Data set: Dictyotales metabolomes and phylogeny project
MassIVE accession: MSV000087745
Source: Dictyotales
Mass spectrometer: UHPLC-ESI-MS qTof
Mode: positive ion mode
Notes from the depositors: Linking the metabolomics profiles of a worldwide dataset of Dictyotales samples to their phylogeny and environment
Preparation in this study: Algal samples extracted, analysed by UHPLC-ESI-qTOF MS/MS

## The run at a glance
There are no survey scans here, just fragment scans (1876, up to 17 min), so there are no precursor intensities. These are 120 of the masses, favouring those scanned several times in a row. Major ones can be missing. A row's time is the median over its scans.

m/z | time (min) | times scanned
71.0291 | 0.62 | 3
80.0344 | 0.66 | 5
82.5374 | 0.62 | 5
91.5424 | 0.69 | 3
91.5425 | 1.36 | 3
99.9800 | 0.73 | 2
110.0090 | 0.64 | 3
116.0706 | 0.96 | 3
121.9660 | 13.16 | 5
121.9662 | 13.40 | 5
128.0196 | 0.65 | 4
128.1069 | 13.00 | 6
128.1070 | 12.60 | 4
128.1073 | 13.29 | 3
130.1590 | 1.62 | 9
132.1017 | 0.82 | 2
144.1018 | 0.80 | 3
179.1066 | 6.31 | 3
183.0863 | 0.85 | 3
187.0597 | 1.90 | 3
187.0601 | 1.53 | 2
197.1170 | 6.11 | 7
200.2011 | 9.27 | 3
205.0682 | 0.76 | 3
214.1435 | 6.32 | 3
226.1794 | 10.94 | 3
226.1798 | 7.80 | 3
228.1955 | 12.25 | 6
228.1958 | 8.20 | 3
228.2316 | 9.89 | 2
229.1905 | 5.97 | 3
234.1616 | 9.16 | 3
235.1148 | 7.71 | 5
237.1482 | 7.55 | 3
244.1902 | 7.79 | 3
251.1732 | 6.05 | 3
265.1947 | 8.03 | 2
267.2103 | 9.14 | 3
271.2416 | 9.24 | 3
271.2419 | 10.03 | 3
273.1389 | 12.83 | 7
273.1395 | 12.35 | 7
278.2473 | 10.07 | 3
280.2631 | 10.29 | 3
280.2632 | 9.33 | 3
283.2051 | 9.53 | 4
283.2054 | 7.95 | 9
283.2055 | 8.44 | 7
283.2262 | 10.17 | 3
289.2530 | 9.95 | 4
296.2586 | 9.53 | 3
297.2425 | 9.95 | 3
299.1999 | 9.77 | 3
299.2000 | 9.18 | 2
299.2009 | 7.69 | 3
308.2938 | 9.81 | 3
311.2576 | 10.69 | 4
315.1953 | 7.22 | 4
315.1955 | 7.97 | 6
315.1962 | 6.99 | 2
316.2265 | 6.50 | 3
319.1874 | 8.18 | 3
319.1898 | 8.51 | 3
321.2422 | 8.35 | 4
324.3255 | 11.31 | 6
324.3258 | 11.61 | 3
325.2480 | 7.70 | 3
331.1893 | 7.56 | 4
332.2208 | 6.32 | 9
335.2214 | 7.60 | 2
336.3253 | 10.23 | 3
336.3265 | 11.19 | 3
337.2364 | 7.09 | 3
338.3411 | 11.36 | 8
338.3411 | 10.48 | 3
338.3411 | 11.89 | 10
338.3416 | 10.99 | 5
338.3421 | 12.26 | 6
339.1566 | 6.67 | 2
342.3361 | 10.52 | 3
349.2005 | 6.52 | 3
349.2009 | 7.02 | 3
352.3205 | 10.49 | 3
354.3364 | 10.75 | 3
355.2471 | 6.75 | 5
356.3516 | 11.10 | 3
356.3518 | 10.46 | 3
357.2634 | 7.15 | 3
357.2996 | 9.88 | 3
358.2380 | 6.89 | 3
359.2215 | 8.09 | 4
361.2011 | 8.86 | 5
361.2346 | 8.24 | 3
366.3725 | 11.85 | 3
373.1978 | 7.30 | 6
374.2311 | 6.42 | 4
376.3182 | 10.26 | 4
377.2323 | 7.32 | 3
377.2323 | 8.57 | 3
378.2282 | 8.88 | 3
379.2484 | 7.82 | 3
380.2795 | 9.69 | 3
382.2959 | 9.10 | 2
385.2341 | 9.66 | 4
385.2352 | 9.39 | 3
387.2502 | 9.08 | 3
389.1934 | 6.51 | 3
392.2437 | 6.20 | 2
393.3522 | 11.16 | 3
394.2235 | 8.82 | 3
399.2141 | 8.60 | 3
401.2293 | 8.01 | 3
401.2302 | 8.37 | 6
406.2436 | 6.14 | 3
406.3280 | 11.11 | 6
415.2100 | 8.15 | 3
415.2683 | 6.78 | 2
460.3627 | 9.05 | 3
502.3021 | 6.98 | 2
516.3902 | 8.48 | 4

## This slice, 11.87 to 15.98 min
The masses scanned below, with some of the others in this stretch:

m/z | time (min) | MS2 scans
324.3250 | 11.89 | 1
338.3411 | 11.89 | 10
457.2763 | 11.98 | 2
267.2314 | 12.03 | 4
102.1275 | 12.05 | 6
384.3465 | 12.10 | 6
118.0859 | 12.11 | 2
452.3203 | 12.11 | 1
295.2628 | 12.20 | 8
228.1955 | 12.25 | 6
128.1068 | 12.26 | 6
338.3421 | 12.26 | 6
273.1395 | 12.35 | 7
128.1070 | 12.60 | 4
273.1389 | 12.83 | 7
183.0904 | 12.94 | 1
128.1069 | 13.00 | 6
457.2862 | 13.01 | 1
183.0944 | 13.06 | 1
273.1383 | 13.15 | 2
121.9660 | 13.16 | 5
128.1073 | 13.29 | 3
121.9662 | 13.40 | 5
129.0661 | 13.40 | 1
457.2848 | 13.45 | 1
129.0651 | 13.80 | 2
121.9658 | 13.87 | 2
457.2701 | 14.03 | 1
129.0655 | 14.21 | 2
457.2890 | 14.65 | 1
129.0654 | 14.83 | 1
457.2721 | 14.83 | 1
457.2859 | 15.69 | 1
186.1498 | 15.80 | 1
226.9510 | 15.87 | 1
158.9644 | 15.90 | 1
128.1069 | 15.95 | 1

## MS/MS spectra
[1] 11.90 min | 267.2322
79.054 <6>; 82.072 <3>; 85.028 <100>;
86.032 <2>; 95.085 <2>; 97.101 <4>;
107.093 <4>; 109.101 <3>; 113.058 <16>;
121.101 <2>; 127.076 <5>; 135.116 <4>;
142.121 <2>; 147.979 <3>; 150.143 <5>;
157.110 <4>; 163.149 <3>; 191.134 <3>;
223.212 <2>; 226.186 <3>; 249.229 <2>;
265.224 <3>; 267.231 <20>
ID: Ion formula C17H31O2+; adduct and structure open. A better scan would help confirm this. Confidence 0.97.
Fragment ions:
- m/z 127.076 C7H11O2+
- m/z 97.101 C7H13+
- m/z 85.028 C4H5O2+
- m/z 79.054 C6H7+
Chance of each structure for C17H30O2 [M+H]+:
- 0.29 Hydroprene, CCOC(=O)C=C(C)C=CCC(C)CCCC(C)C
- 0.05 tridecyl but-3-ynoate, C#CCC(=O)OCCCCCCCCCCCCC
- 0.03 5-hexyl-4-oxoundec-2-enal, CCCCCCC(CCCCCC)C(=O)C=CC=O
- 0.63 not listed

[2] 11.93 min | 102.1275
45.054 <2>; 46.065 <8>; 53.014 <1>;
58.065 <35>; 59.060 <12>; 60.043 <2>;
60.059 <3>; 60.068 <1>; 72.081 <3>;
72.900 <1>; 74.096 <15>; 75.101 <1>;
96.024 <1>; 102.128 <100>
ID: [M+H]+ of C6H15N, probably Triethylamine, CCN(CC)CC. Confidence 0.82. Likely class: Organonitrogen compounds.
Fragment ions:
- m/z 102.128 C6H16N+ (precursor)
- m/z 74.096 C4H12N+
- m/z 72.081 C4H10N+
- m/z 58.065 C3H8N+
- m/z 46.065 C2H8N+
Chance of each structure for C6H15N [M+H]+:
- 0.82 Triethylamine, CCN(CC)CC
- 0.18 not listed

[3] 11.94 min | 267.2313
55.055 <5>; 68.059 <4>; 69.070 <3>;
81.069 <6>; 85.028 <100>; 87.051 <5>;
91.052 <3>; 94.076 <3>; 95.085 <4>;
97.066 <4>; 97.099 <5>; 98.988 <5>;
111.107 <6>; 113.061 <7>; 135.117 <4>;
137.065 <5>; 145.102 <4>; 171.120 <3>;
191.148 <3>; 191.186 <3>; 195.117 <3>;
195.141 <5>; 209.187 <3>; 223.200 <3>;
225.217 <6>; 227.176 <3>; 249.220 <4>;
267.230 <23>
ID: Ion formula C17H31O2+; adduct and structure open. Confidence 0.98.
Fragment ions:
- m/z 267.230 C17H31O2+ (precursor)
- m/z 145.102 C11H13+
- m/z 113.061 C6H9O2+
- m/z 95.085 C7H11+
- m/z 85.028 C4H5O2+
- m/z 81.069 C6H9+
Chance of each structure for C17H30O2 [M+H]+:
- 0.32 Hydroprene, CCOC(=O)C=C(C)C=CCC(C)CCCC(C)C
- 0.05 tridecyl but-3-ynoate, C#CCC(=O)OCCCCCCCCCCCCC
- 0.04 5-hexyl-4-oxoundec-2-enal, CCCCCCC(CCCCCC)C(=O)C=CC=O
- 0.59 not listed

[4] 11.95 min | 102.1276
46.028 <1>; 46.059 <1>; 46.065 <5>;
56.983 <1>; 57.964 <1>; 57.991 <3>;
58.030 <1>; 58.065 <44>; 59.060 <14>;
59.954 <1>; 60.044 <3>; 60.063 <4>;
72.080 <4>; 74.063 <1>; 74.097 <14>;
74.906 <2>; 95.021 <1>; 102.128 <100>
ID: Tentatively Triethylamine, CCN(CC)CC (C6H15N, [M+H]+). This spectrum alone may not be enough to confirm it. Confidence 0.57.
Fragment ions:
- m/z 102.128 C6H16N+ (precursor)
- m/z 74.097 C4H12N+
- m/z 72.080 C4H10N+
- m/z 58.065 C3H8N+
- m/z 46.065 C2H8N+
Chance of each structure for C6H15N [M+H]+:
- 0.57 Triethylamine, CCN(CC)CC
- 0.43 not listed

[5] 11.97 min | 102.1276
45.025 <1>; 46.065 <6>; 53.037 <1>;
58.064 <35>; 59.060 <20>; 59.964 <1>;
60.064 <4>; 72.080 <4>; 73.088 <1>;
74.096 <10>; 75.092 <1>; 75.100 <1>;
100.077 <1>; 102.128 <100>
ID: Tentatively Triethylamine, CCN(CC)CC (C6H15N, [M+H]+). This spectrum alone may not be enough to confirm it. Confidence 0.57.
Fragment ions:
- m/z 102.128 C6H16N+ (precursor)
- m/z 74.096 C4H12N+
- m/z 58.064 C3H8N+
- m/z 46.065 C2H8N+
Chance of each structure for C6H15N [M+H]+:
- 0.57 Triethylamine, CCN(CC)CC
- 0.43 not listed

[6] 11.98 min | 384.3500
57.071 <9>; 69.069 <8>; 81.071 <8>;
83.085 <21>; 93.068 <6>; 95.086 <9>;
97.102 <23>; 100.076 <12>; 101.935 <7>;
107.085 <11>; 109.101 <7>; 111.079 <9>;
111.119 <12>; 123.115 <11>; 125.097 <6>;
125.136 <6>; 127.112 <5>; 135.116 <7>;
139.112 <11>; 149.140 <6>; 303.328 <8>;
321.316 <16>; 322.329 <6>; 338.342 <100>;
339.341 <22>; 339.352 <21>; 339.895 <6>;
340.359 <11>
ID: By mass alone: 149.140 C5H17N4O+, 139.112 C9H15O+, 127.112 C8H15O+, 125.097 C8H13O+, 109.101 C8H13+, 107.085 C8H11+, 100.076 C5H10NO+, 95.086 C7H11+, 83.085 C6H11+, 81.071 C6H9+, 69.069 C5H9+.

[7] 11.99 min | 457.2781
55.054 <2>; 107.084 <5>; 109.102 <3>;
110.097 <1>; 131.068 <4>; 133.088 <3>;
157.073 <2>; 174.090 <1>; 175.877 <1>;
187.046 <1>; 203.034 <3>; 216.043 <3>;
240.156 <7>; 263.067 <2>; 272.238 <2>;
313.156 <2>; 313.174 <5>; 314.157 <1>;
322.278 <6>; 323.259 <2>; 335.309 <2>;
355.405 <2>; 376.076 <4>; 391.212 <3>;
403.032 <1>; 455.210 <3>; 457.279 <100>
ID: By mass alone: 110.097 C7H12N+, 55.054 C4H7+.

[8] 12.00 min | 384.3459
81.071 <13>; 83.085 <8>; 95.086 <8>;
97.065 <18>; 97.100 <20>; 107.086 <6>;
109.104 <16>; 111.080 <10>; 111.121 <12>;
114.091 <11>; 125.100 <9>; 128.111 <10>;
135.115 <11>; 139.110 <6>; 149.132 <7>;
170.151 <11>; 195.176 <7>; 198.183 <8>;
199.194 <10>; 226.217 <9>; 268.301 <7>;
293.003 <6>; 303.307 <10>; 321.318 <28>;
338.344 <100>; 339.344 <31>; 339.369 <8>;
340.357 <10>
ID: Ion formula C23H46NO3+; adduct and structure open.

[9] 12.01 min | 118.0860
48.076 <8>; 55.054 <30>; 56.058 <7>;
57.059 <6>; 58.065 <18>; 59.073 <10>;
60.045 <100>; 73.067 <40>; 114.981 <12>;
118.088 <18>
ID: Ion formula C5H12NO2+; adduct and structure open. Confidence 0.91.
Fragment ions:
- m/z 118.088 C5H12NO2+ (precursor)
- m/z 60.045 C2H6NO+
- m/z 58.065 C3H8N+
- m/z 55.054 C4H7+

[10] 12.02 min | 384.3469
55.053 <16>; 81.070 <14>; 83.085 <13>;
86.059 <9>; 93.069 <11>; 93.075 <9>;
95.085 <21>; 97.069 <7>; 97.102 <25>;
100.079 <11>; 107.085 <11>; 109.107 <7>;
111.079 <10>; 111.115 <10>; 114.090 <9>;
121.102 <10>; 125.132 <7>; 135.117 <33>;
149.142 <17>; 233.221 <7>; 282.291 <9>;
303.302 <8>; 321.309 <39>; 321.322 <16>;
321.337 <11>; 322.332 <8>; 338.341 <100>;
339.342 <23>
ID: Ion formula C23H46NO3+; adduct and structure open. Confidence 0.99.
Fragment ions:
- m/z 338.341 C22H44NO+
- m/z 135.117 C10H15+
- m/z 125.132 C9H17+
- m/z 121.102 C9H13+
- m/z 107.085 C8H11+
- m/z 97.102 C7H13+
- m/z 95.085 C7H11+
- m/z 93.069 C7H9+
- m/z 83.085 C6H11+
- m/z 81.070 C6H9+
- m/z 55.053 C4H7+

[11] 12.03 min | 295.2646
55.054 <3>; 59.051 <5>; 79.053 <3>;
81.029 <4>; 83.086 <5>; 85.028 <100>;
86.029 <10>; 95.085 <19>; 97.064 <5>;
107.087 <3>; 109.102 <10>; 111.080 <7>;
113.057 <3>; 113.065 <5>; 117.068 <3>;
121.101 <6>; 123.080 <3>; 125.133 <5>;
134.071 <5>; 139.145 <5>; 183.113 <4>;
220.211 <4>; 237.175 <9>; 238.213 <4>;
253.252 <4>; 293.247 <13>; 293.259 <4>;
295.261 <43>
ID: By mass alone: 121.101 C9H13+, 95.085 C7H11+, 85.028 C4H5O2+, 83.086 C6H11+.

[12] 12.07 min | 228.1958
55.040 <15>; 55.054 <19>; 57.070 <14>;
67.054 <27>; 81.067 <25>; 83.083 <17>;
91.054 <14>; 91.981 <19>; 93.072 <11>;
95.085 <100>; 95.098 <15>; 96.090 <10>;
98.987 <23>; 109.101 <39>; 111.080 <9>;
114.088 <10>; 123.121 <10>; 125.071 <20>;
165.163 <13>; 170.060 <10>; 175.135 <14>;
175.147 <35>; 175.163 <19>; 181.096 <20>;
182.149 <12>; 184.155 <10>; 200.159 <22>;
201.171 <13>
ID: Ion formula C13H26NO2+; adduct and structure open.

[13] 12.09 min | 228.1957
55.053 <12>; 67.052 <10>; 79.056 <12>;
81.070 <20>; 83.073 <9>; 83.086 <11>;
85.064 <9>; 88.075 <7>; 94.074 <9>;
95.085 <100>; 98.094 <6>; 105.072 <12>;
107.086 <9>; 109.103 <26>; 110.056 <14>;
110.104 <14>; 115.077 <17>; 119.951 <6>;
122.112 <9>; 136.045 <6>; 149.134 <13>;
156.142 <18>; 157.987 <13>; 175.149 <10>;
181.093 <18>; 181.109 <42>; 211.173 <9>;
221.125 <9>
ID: Ion formula C13H26NO2+; adduct and structure open.

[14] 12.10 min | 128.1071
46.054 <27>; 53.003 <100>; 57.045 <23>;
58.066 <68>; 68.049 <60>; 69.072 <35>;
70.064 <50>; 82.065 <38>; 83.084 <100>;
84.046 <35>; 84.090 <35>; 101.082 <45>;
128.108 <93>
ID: C7H14NO+; most likely C7H13NO as [M+H]+. No structure assigned. Confidence 0.88.
Fragment ions:
- m/z 128.108 C7H14NO+ (precursor)
- m/z 82.065 C5H8N+
- m/z 70.064 C4H8N+
- m/z 68.049 C4H6N+
- m/z 58.066 C3H8N+
- m/z 53.003 C3HO+
Chance of each structure for C7H13NO [M+H]+:
- 0.32 Cyclohexanecarboxamide, NC(=O)C1CCCCC1
- 0.12 N-Cyclohexylformamide, O=CNC1CCCCC1
- 0.04 N-(4-methylpent-1-en-3-yl)formamide, C=CC(NC=O)C(C)C
- 0.52 not listed

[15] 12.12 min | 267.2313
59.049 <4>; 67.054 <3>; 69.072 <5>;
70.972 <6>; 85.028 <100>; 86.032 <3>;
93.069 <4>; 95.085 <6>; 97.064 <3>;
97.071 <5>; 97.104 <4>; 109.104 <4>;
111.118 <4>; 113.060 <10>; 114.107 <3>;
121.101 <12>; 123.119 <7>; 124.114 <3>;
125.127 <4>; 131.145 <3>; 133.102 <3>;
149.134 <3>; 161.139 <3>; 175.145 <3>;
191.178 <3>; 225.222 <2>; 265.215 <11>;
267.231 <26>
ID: C17H31O2+; most likely C17H30O2 as [M+H]+. No structure assigned. Confidence 0.82.
Fragment ions:
- m/z 267.231 C17H31O2+ (precursor)
- m/z 121.101 C9H13+
- m/z 113.060 C6H9O2+
- m/z 95.085 C7H11+
- m/z 85.028 C4H5O2+
- m/z 59.049 C3H7O+
Chance of each structure for C17H30O2 [M+H]+:
- 0.16 CCCCCCCCCCCC1CC(=O)C=C(C)O1 (in silico)
- 0.84 not listed

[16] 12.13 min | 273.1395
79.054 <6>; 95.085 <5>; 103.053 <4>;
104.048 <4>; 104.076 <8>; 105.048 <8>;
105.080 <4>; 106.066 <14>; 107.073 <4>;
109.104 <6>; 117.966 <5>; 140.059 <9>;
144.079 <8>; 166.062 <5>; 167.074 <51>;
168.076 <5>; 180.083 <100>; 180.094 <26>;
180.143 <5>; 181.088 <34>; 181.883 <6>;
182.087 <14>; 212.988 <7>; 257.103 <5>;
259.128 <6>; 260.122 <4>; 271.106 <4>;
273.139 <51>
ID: Ion formula probably C19H17N2+. A better scan would help confirm this.

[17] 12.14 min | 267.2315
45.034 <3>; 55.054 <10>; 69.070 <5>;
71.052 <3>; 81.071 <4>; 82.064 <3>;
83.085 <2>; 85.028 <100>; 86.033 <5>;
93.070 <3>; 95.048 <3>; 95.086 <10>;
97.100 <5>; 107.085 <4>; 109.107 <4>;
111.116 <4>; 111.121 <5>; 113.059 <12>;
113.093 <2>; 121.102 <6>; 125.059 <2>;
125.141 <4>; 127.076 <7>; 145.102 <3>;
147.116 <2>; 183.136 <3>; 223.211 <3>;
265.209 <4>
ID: C17H31O2+; most likely C17H30O2 as [M+H]+. No structure assigned. Confidence 0.83.
Fragment ions:
- m/z 121.102 C9H13+
- m/z 113.059 C6H9O2+
- m/z 95.086 C7H11+
- m/z 85.028 C4H5O2+
- m/z 69.070 C5H9+
- m/z 55.054 C4H7+
Chance of each structure for C17H30O2 [M+H]+:
- 0.16 CCCCCCCCCCCC1CC(=O)C=C(C)O1 (in silico)
- 0.84 not listed

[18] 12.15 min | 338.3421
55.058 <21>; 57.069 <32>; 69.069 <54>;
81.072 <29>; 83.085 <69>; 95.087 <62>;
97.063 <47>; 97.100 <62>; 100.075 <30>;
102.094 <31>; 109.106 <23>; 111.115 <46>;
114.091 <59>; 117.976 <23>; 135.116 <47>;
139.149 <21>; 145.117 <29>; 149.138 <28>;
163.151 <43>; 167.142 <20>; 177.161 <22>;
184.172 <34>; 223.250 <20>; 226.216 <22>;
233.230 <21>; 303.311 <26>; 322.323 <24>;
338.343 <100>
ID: Ion formula C22H44NO+; adduct and structure open. May be an in-source fragment.

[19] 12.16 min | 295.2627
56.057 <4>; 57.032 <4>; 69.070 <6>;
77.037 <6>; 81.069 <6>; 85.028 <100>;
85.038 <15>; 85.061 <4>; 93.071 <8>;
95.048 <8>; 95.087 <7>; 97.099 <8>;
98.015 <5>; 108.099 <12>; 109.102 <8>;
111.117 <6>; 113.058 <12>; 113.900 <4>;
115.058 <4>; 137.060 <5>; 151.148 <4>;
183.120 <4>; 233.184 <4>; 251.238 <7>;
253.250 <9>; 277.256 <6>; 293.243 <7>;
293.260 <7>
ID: Ion formula C19H35O2+; adduct and structure open. Confidence 0.94.
Fragment ions:
- m/z 251.238 C17H31O+
- m/z 151.148 C11H19+
- m/z 111.117 C8H15+
- m/z 85.028 C4H5O2+
- m/z 69.070 C5H9+
Chance of each structure for C19H34O2 [M+H]+:
- 0.06 6-methyl-2-tridecyl-2,3-dihydropyran-4-one, CCCCCCCCCCCCCC1CC(=O)C=C(C)O1
- 0.05 butan-2-yl (2E,4E)-3,7,11-trimethyldodeca-2,4-dienoate, CCC(C)OC(=O)C=C(C)C=CCC(C)CCCC(C)C
- 0.89 not listed

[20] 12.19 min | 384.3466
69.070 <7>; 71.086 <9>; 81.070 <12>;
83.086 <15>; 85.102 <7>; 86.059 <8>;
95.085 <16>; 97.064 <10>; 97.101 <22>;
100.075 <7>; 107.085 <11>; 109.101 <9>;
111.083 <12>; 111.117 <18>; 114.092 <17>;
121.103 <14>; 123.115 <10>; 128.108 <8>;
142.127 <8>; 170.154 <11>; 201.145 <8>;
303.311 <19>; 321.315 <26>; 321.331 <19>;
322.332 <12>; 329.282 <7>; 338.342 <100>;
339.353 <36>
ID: Ion formula C23H46NO3+; adduct and structure open. Confidence 1.00.
Fragment ions:
- m/z 338.342 C22H44NO+
- m/z 321.315 C22H41O+
- m/z 170.154 C10H20NO+
- m/z 128.108 C7H14NO+
- m/z 114.092 C6H12NO+
- m/z 111.117 C8H15+
- m/z 109.101 C8H13+
- m/z 107.085 C8H11+
- m/z 100.075 C5H10NO+
- m/z 97.101 C7H13+
- m/z 97.064 C6H9O+
- m/z 95.085 C7H11+
- m/z 86.059 C4H8NO+
- m/z 85.102 C6H13+
- m/z 83.086 C6H11+
- m/z 81.070 C6H9+
- m/z 71.086 C5H11+
- m/z 69.070 C5H9+

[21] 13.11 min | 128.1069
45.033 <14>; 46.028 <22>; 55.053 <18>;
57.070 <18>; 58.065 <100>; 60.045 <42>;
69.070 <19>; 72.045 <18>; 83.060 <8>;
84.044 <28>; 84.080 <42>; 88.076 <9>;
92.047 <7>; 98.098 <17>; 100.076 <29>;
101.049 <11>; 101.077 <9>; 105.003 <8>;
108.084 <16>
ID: Ion formula C7H14NO+; adduct and structure open. Confidence 0.97.
Fragment ions:
- m/z 100.076 C5H10NO+
- m/z 88.076 C4H10NO+
- m/z 84.080 C5H10N+
- m/z 84.044 C4H6NO+
- m/z 72.045 C3H6NO+
- m/z 69.070 C5H9+
- m/z 60.045 C2H6NO+
- m/z 58.065 C3H8N+
- m/z 57.070 C4H9+
- m/z 55.053 C4H7+
- m/z 46.028 CH4NO+
- m/z 45.033 C2H5O+

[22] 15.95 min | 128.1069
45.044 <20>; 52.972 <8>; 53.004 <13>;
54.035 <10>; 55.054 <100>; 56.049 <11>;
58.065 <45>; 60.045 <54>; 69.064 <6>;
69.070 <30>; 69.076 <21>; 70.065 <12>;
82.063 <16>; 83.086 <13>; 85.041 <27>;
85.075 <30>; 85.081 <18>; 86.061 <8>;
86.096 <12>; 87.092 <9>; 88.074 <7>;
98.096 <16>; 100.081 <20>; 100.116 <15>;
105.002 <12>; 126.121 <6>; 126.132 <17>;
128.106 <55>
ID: Ion formula C7H14NO+; adduct and structure open. Confidence 0.98.
Fragment ions:
- m/z 128.106 C7H14NO+ (precursor)
- m/z 98.096 C6H12N+
- m/z 86.096 C5H12N+
- m/z 83.086 C6H11+
- m/z 70.065 C4H8N+
- m/z 69.070 C5H9+
- m/z 60.045 C2H6NO+
- m/z 58.065 C3H8N+
- m/z 56.049 C3H6N+
- m/z 55.054 C4H7+
Chance of each structure for C7H15NO2 [M+H-H2O]+:
- 0.10 2-Aminoheptanoic acid, CCCCCC(N)C(=O)O
- 0.90 not listed

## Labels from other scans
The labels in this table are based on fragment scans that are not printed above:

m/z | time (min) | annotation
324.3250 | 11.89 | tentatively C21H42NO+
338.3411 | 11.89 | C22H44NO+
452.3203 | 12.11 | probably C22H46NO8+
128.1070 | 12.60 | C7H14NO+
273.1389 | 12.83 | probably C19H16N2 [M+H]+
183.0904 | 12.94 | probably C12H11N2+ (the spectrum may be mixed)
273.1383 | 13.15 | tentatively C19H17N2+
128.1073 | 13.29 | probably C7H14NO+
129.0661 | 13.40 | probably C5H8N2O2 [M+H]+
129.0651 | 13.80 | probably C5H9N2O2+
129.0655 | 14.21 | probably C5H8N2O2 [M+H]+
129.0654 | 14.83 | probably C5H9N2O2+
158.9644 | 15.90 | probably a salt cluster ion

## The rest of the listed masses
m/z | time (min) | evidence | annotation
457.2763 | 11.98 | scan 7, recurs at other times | unlabelled (perhaps background, or a peak's tail)
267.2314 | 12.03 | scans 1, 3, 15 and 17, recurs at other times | probably C17H30O2 [M+H]+ (perhaps background, or a peak's tail)
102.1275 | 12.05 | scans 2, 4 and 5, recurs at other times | likely Triethylamine, C6H15N [M+H]+, usually a lab contaminant (perhaps background, or a peak's tail)
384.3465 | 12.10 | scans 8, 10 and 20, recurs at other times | probably C23H46NO3+ (perhaps background, or a peak's tail)
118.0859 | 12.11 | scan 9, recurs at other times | C5H12NO2+ (perhaps background, or a peak's tail)
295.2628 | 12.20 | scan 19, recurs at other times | C19H35O2+ (perhaps background, or a peak's tail)
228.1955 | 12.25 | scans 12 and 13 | probably C13H26NO2+
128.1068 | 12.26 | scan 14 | probably C7H13NO [M+H]+
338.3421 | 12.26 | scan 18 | probably C22H44NO+
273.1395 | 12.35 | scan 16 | tentatively C19H17N2+
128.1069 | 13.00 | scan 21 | C7H14NO+
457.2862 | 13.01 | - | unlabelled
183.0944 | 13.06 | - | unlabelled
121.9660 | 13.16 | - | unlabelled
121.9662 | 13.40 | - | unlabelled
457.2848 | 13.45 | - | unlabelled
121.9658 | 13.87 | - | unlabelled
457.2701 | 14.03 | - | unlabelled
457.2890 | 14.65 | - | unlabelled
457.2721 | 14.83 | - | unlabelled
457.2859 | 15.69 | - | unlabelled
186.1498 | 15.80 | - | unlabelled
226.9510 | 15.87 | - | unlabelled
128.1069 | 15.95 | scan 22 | C7H14NO+